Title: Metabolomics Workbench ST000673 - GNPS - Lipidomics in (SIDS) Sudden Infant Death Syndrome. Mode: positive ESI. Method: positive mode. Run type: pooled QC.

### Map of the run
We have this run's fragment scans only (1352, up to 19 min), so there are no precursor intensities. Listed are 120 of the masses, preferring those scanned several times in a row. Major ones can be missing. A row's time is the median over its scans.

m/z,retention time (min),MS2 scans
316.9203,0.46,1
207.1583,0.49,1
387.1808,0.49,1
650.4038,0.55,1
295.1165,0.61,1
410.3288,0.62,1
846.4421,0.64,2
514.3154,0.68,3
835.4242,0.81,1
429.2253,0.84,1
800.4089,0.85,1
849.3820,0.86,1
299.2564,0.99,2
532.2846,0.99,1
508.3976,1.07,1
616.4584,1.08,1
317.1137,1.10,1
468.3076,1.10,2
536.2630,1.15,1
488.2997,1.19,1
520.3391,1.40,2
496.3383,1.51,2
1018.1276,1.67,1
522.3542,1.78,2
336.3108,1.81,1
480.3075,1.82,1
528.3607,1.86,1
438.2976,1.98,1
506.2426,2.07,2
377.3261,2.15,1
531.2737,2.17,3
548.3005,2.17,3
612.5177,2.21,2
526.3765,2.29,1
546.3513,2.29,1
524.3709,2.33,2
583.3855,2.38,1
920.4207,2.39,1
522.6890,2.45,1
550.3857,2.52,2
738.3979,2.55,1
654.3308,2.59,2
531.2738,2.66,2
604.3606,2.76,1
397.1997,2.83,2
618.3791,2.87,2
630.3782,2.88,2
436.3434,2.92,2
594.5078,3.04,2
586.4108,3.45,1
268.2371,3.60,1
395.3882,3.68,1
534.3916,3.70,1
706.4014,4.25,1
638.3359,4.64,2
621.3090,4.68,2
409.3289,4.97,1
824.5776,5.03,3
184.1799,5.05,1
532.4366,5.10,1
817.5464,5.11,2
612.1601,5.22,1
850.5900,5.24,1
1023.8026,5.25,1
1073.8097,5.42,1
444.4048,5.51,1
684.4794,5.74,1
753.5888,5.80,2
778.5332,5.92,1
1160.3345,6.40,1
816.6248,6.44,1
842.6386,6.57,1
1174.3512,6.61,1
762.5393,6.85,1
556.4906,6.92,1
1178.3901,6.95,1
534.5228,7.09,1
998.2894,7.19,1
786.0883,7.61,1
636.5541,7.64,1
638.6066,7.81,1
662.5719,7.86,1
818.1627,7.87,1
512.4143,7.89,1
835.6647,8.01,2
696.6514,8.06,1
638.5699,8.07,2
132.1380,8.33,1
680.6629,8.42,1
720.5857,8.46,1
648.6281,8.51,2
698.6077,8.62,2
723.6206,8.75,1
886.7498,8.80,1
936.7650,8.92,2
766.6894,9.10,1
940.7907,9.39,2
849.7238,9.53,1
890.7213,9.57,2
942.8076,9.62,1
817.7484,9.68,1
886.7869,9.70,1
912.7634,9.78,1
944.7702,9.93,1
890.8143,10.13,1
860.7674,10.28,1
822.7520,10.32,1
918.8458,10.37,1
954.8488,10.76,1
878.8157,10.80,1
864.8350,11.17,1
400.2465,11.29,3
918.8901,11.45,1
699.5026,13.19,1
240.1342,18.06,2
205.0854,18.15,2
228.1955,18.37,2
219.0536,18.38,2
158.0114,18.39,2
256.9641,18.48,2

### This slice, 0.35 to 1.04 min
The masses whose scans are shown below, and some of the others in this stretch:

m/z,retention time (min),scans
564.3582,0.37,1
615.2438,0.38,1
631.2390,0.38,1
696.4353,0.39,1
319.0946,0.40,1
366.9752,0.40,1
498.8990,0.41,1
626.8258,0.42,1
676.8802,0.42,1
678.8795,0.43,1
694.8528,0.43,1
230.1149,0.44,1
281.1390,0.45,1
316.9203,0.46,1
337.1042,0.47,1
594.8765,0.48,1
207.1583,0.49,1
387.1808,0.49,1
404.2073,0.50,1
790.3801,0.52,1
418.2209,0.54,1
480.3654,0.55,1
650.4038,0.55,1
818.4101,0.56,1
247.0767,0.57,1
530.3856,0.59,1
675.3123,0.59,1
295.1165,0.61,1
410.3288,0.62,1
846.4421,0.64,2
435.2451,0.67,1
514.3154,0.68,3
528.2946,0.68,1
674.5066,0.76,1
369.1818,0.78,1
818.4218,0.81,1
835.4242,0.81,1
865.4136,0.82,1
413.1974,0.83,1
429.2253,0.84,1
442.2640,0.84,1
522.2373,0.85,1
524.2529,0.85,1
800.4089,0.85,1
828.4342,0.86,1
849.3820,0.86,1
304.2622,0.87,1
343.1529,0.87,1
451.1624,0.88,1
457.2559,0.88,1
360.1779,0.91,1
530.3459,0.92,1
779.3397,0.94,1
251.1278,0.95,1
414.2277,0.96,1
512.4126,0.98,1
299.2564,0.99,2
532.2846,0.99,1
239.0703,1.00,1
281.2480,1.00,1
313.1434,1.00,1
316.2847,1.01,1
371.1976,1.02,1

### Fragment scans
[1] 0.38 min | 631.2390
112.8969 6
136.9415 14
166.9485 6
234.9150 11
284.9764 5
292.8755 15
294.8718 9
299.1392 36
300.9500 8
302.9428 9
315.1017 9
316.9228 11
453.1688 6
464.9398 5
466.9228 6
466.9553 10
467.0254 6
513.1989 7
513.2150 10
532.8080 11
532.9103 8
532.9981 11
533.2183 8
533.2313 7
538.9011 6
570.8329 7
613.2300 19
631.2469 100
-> Ion formula C33H35N4O9+; adduct and structure open. This scan alone may not settle the call.

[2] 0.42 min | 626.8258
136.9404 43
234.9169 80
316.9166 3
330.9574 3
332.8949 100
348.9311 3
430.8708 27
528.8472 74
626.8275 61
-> Reads as inorganic or metal-containing ion. (p = 0.80)

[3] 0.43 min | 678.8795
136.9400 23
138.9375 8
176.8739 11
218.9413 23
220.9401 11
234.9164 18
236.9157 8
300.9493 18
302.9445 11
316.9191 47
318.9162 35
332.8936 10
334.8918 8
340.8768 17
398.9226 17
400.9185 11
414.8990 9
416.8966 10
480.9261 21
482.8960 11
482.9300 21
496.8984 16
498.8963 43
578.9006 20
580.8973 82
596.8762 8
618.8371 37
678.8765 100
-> Reads as inorganic or metal-containing ion. (p = 0.80)

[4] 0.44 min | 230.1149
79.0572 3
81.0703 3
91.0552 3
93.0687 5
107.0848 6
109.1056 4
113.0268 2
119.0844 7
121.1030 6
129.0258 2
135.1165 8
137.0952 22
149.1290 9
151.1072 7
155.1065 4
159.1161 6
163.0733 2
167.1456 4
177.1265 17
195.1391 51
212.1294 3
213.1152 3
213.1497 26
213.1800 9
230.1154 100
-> Low-mass fragments fit 151.1072 C5H15N2O3+, 135.1165 C10H15+, 107.0848 C8H11+, 81.0703 C6H9+.

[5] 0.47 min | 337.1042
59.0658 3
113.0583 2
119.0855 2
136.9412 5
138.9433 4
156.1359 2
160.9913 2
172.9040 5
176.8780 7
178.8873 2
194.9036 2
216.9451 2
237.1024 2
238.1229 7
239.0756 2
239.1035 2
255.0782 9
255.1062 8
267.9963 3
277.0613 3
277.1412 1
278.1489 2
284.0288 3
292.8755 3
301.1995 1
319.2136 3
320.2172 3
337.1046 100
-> Low-mass fragments fit 119.0855 C9H11+.

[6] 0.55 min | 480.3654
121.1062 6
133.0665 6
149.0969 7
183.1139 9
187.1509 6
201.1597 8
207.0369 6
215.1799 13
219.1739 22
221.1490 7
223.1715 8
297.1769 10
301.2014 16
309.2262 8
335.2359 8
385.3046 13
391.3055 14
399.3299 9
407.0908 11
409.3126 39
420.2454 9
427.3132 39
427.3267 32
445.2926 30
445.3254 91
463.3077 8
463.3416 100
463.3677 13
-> Ion formula probably C28H50NO5+.

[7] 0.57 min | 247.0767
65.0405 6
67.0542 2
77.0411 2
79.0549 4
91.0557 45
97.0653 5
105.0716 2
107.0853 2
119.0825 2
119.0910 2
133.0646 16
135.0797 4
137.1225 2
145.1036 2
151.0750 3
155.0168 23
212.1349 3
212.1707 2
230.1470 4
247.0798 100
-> Ion formula probably C14H15O2S+.

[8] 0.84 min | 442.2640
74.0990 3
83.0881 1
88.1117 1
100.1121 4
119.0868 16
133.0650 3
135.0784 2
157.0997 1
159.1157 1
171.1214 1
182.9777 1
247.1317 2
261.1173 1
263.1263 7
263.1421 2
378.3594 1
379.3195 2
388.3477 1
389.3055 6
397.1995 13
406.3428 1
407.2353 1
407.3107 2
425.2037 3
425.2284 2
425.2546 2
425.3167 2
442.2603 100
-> Low-mass fragments fit 100.1121 C6H14N+, 88.1117 C5H14N+.

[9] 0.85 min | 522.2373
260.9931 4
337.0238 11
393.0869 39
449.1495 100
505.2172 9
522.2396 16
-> Formula candidates: C23H40NO10S+, score 0.15.

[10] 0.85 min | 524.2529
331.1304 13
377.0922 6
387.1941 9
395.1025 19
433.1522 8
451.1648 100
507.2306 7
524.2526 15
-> Formula candidates: C32H34N3O4+, score 0.33.

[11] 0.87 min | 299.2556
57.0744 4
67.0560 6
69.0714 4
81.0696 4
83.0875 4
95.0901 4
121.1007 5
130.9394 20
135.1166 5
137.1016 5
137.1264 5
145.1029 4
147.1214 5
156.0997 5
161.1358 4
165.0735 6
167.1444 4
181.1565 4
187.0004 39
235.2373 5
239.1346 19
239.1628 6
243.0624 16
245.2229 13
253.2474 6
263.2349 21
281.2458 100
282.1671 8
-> Precursor loses H2O to 281.2458, 2 H2O to 263.2349.

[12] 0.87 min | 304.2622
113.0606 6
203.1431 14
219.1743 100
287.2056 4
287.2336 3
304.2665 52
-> Formula candidates: C20H34NO+, score 0.41.

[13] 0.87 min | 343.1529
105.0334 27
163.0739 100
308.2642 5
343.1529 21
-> Ion formula C20H23O5+; adduct and structure open. This scan alone may not settle the call.

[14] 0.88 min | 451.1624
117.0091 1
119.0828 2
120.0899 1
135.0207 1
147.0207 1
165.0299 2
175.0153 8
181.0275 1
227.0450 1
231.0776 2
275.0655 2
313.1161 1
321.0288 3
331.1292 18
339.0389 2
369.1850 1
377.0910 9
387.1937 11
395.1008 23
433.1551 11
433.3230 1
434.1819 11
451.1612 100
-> Formula candidates: C21H28N2O7P+, score 0.69; C22H28ClN2O6+, score 0.09. If right, neutral C21H27N2O7P, [M+H]+. Under C21H28N2O7P+: assigned ions: 433.1551 C21H26N2O6P+, 395.1008 C17H20N2O7P+, 377.0910 C17H18N2O6P+, 339.0389 C13H12N2O7P+, 321.0288 C13H10N2O6P+, 313.1161 C10H22N2O7P+, 227.0450 C12H7N2O3+, 175.0153 C6H8O4P+, 165.0299 C7H5N2O3+, 147.0207 C5H8O3P+, 135.0207 C4H8O3P+. Precursor loses C4H8 to 395.1008.

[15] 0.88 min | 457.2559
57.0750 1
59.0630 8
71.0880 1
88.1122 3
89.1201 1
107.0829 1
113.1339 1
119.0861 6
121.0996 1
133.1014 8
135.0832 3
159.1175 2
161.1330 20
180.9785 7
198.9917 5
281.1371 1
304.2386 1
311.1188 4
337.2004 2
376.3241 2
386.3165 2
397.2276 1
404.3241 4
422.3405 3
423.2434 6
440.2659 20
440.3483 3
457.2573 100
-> Low-mass fragments fit 161.1330 C12H17+, 159.1175 C12H15+, 133.1014 C10H13+, 119.0861 C9H11+, 88.1122 C5H14N+.

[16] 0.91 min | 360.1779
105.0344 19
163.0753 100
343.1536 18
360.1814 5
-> Tentatively Di(propylene glycol) dibenzoate, CC(COCC(C)OC(=O)c1ccccc1)OC(=O)c1ccccc1 or a related isomer (C20H22O5, [M+NH4]+). (p = 0.58).
Structure candidates for C20H22O5 [M+NH4]+, most likely first:
- Di(propylene glycol) dibenzoate, CC(COCC(C)OC(=O)c1ccccc1)OC(=O)c1ccccc1 (40%)
- 3-(3-benzoyloxypropoxy)propyl benzoate, O=C(OCCCOCCCOC(=O)c1ccccc1)c1ccccc1 (8%)
- 2-(2-benzoyloxypropoxy)propyl benzoate, CC(COC(=O)c1ccccc1)OCC(C)OC(=O)c1ccccc1 (4%)
- 2-(1-benzoyloxypropan-2-yloxy)propyl benzoate, CC(COC(=O)c1ccccc1)OC(C)COC(=O)c1ccccc1 (3%)
- something else (45%)
Peak formulas, by exact mass:
- m/z 360.1814 C20H26NO5+ precursor
- m/z 343.1536 C20H23O5+
- m/z 163.0753 C10H11O2+
- m/z 105.0344 C7H5O+

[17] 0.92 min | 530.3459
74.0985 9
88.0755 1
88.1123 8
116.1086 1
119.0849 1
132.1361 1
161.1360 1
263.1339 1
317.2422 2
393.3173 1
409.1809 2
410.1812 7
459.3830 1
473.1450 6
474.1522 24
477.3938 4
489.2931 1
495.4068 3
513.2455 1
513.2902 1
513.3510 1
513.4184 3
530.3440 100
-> Low-mass fragments fit 119.0849 C9H11+, 88.1123 C5H14N+.

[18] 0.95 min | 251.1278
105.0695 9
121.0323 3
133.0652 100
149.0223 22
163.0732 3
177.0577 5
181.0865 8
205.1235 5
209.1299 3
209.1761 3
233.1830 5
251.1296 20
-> Ion C14H19O4+, likely [M+H]+ of C14H18O4; structure open. This scan alone may not settle the call. (p = 0.83).
Structure candidates for C14H18O4 [M+H]+, most likely first:
- Diisopropyl phthalate, CC(C)OC(=O)c1ccccc1C(=O)OC(C)C (8%)
- Dipropyl phthalate, CCCOC(=O)c1ccccc1C(=O)OCCC (8%)
- something else (84%)
Peak formulas, by exact mass:
- m/z 251.1296 C14H19O4+ precursor
- m/z 205.1235 C13H17O2+
- m/z 181.0865 C10H13O3+
- m/z 133.0652 C9H9O+
- m/z 105.0695 C8H9+

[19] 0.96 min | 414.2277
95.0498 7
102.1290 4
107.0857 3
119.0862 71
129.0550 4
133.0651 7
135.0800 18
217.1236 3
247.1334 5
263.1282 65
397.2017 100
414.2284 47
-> Ion C24H32NO5+, likely [M+NH4]+ of C24H28O5; structure open. (p = 0.88).
Peak formulas, by exact mass:
- m/z 414.2284 C24H32NO5+ precursor
- m/z 397.2017 C24H29O5+
- m/z 263.1282 C15H19O4+
- m/z 247.1334 C15H19O3+
- m/z 135.0800 C9H11O+
- m/z 133.0651 C9H9O+
- m/z 119.0862 C9H11+
- m/z 95.0498 C6H7O+

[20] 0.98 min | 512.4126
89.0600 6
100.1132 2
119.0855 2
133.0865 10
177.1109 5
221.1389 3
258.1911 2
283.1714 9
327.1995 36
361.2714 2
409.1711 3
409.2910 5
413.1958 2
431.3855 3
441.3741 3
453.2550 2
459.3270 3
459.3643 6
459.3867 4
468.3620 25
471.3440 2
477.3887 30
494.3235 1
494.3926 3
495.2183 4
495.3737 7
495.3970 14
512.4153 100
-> Ion formula probably C26H58NO8+. This scan alone may not settle the call.

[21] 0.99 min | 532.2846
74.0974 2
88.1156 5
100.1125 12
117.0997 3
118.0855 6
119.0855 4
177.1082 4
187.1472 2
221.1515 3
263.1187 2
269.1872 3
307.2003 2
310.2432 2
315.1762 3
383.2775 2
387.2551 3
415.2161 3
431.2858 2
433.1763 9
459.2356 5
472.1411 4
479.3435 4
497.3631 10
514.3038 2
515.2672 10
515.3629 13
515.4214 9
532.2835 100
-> Low-mass fragments fit 119.0855 C9H11+, 118.0855 C5H12NO2+, 100.1125 C6H14N+, 74.0974 C4H12N+.

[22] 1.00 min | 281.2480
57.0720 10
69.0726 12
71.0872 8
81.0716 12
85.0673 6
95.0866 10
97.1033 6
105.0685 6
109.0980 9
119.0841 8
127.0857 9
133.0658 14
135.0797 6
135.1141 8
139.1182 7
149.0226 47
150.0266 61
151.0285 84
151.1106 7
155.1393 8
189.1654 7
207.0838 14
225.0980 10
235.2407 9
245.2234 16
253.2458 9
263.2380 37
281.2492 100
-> Ion formula C18H33O2+; adduct and structure open. This scan alone may not settle the call.

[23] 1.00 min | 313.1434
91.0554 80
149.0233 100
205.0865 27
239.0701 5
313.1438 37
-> Likely Benzyl butyl phthalate, CCCCOC(=O)c1ccccc1C(=O)OCc1ccccc1 or a close isomer (C19H20O4, [M+H]+). (p = 0.81). Class: Benzene and substituted derivatives.
Structure candidates for C19H20O4 [M+H]+, most likely first:
- Benzyl butyl phthalate, CCCCOC(=O)c1ccccc1C(=O)OCc1ccccc1 (45%)
- something else (55%)
Peak formulas, by exact mass:
- m/z 313.1438 C19H21O4+ precursor
- m/z 239.0701 C15H11O3+
- m/z 205.0865 C12H13O3+
- m/z 149.0233 C8H5O3+

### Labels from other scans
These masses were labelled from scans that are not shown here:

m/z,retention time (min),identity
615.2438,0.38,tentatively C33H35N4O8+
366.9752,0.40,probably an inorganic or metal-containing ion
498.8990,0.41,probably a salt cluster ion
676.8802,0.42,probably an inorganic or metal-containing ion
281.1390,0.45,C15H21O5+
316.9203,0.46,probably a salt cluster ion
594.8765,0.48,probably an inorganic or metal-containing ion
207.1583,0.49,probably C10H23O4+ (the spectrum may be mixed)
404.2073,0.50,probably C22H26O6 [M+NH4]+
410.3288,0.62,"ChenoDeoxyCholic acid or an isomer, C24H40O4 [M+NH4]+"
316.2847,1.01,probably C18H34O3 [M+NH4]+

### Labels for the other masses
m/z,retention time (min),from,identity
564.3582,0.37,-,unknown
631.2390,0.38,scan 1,probably C33H35N4O9+
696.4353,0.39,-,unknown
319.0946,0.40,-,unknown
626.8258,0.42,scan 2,probably an inorganic or metal-containing ion
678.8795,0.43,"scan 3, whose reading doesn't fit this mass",unknown
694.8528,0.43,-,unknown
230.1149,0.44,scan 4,unknown
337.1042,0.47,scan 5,unknown
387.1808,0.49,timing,probably [M+H]+ of the molecule that gives 404.2073 (C22H26O6)
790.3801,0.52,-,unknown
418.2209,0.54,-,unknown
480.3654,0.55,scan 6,tentatively C28H50NO5+
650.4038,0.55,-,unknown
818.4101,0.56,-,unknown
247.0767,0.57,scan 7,tentatively C14H15O2S+
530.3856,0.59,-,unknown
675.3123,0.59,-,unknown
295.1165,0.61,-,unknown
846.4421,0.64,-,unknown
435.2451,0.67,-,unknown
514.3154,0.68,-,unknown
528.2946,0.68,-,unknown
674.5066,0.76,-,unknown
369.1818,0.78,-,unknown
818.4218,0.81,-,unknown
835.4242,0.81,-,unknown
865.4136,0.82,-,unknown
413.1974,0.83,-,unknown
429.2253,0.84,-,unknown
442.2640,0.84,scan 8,unknown
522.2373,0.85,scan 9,unknown
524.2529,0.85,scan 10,unknown
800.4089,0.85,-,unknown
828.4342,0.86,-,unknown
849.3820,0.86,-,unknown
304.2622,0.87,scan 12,unknown
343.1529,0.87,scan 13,probably C20H23O5+
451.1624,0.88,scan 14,unknown
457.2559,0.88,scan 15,unknown
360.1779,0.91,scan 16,"tentatively Di(propylene glycol) dibenzoate or an isomer, C20H22O5 [M+NH4]+, usually a lab contaminant"
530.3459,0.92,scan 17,unknown
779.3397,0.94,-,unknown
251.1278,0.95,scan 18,probably C14H18O4 [M+H]+
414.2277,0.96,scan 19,probably C24H28O5 [M+NH4]+
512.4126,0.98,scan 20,tentatively C26H58NO8+
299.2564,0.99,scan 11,unknown
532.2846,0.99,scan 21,unknown
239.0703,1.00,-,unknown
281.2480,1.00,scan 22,probably C18H33O2+
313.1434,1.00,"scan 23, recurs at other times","likely Benzyl butyl phthalate or an isomer, C19H20O4 [M+H]+, usually a lab contaminant (perhaps background, or a peak's tail)"
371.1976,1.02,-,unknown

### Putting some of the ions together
- At 0.50 min, 2 masses probably come from one molecule, C22H26O6: 404.2073 [M+NH4]+ and 387.1808 [M+H]+.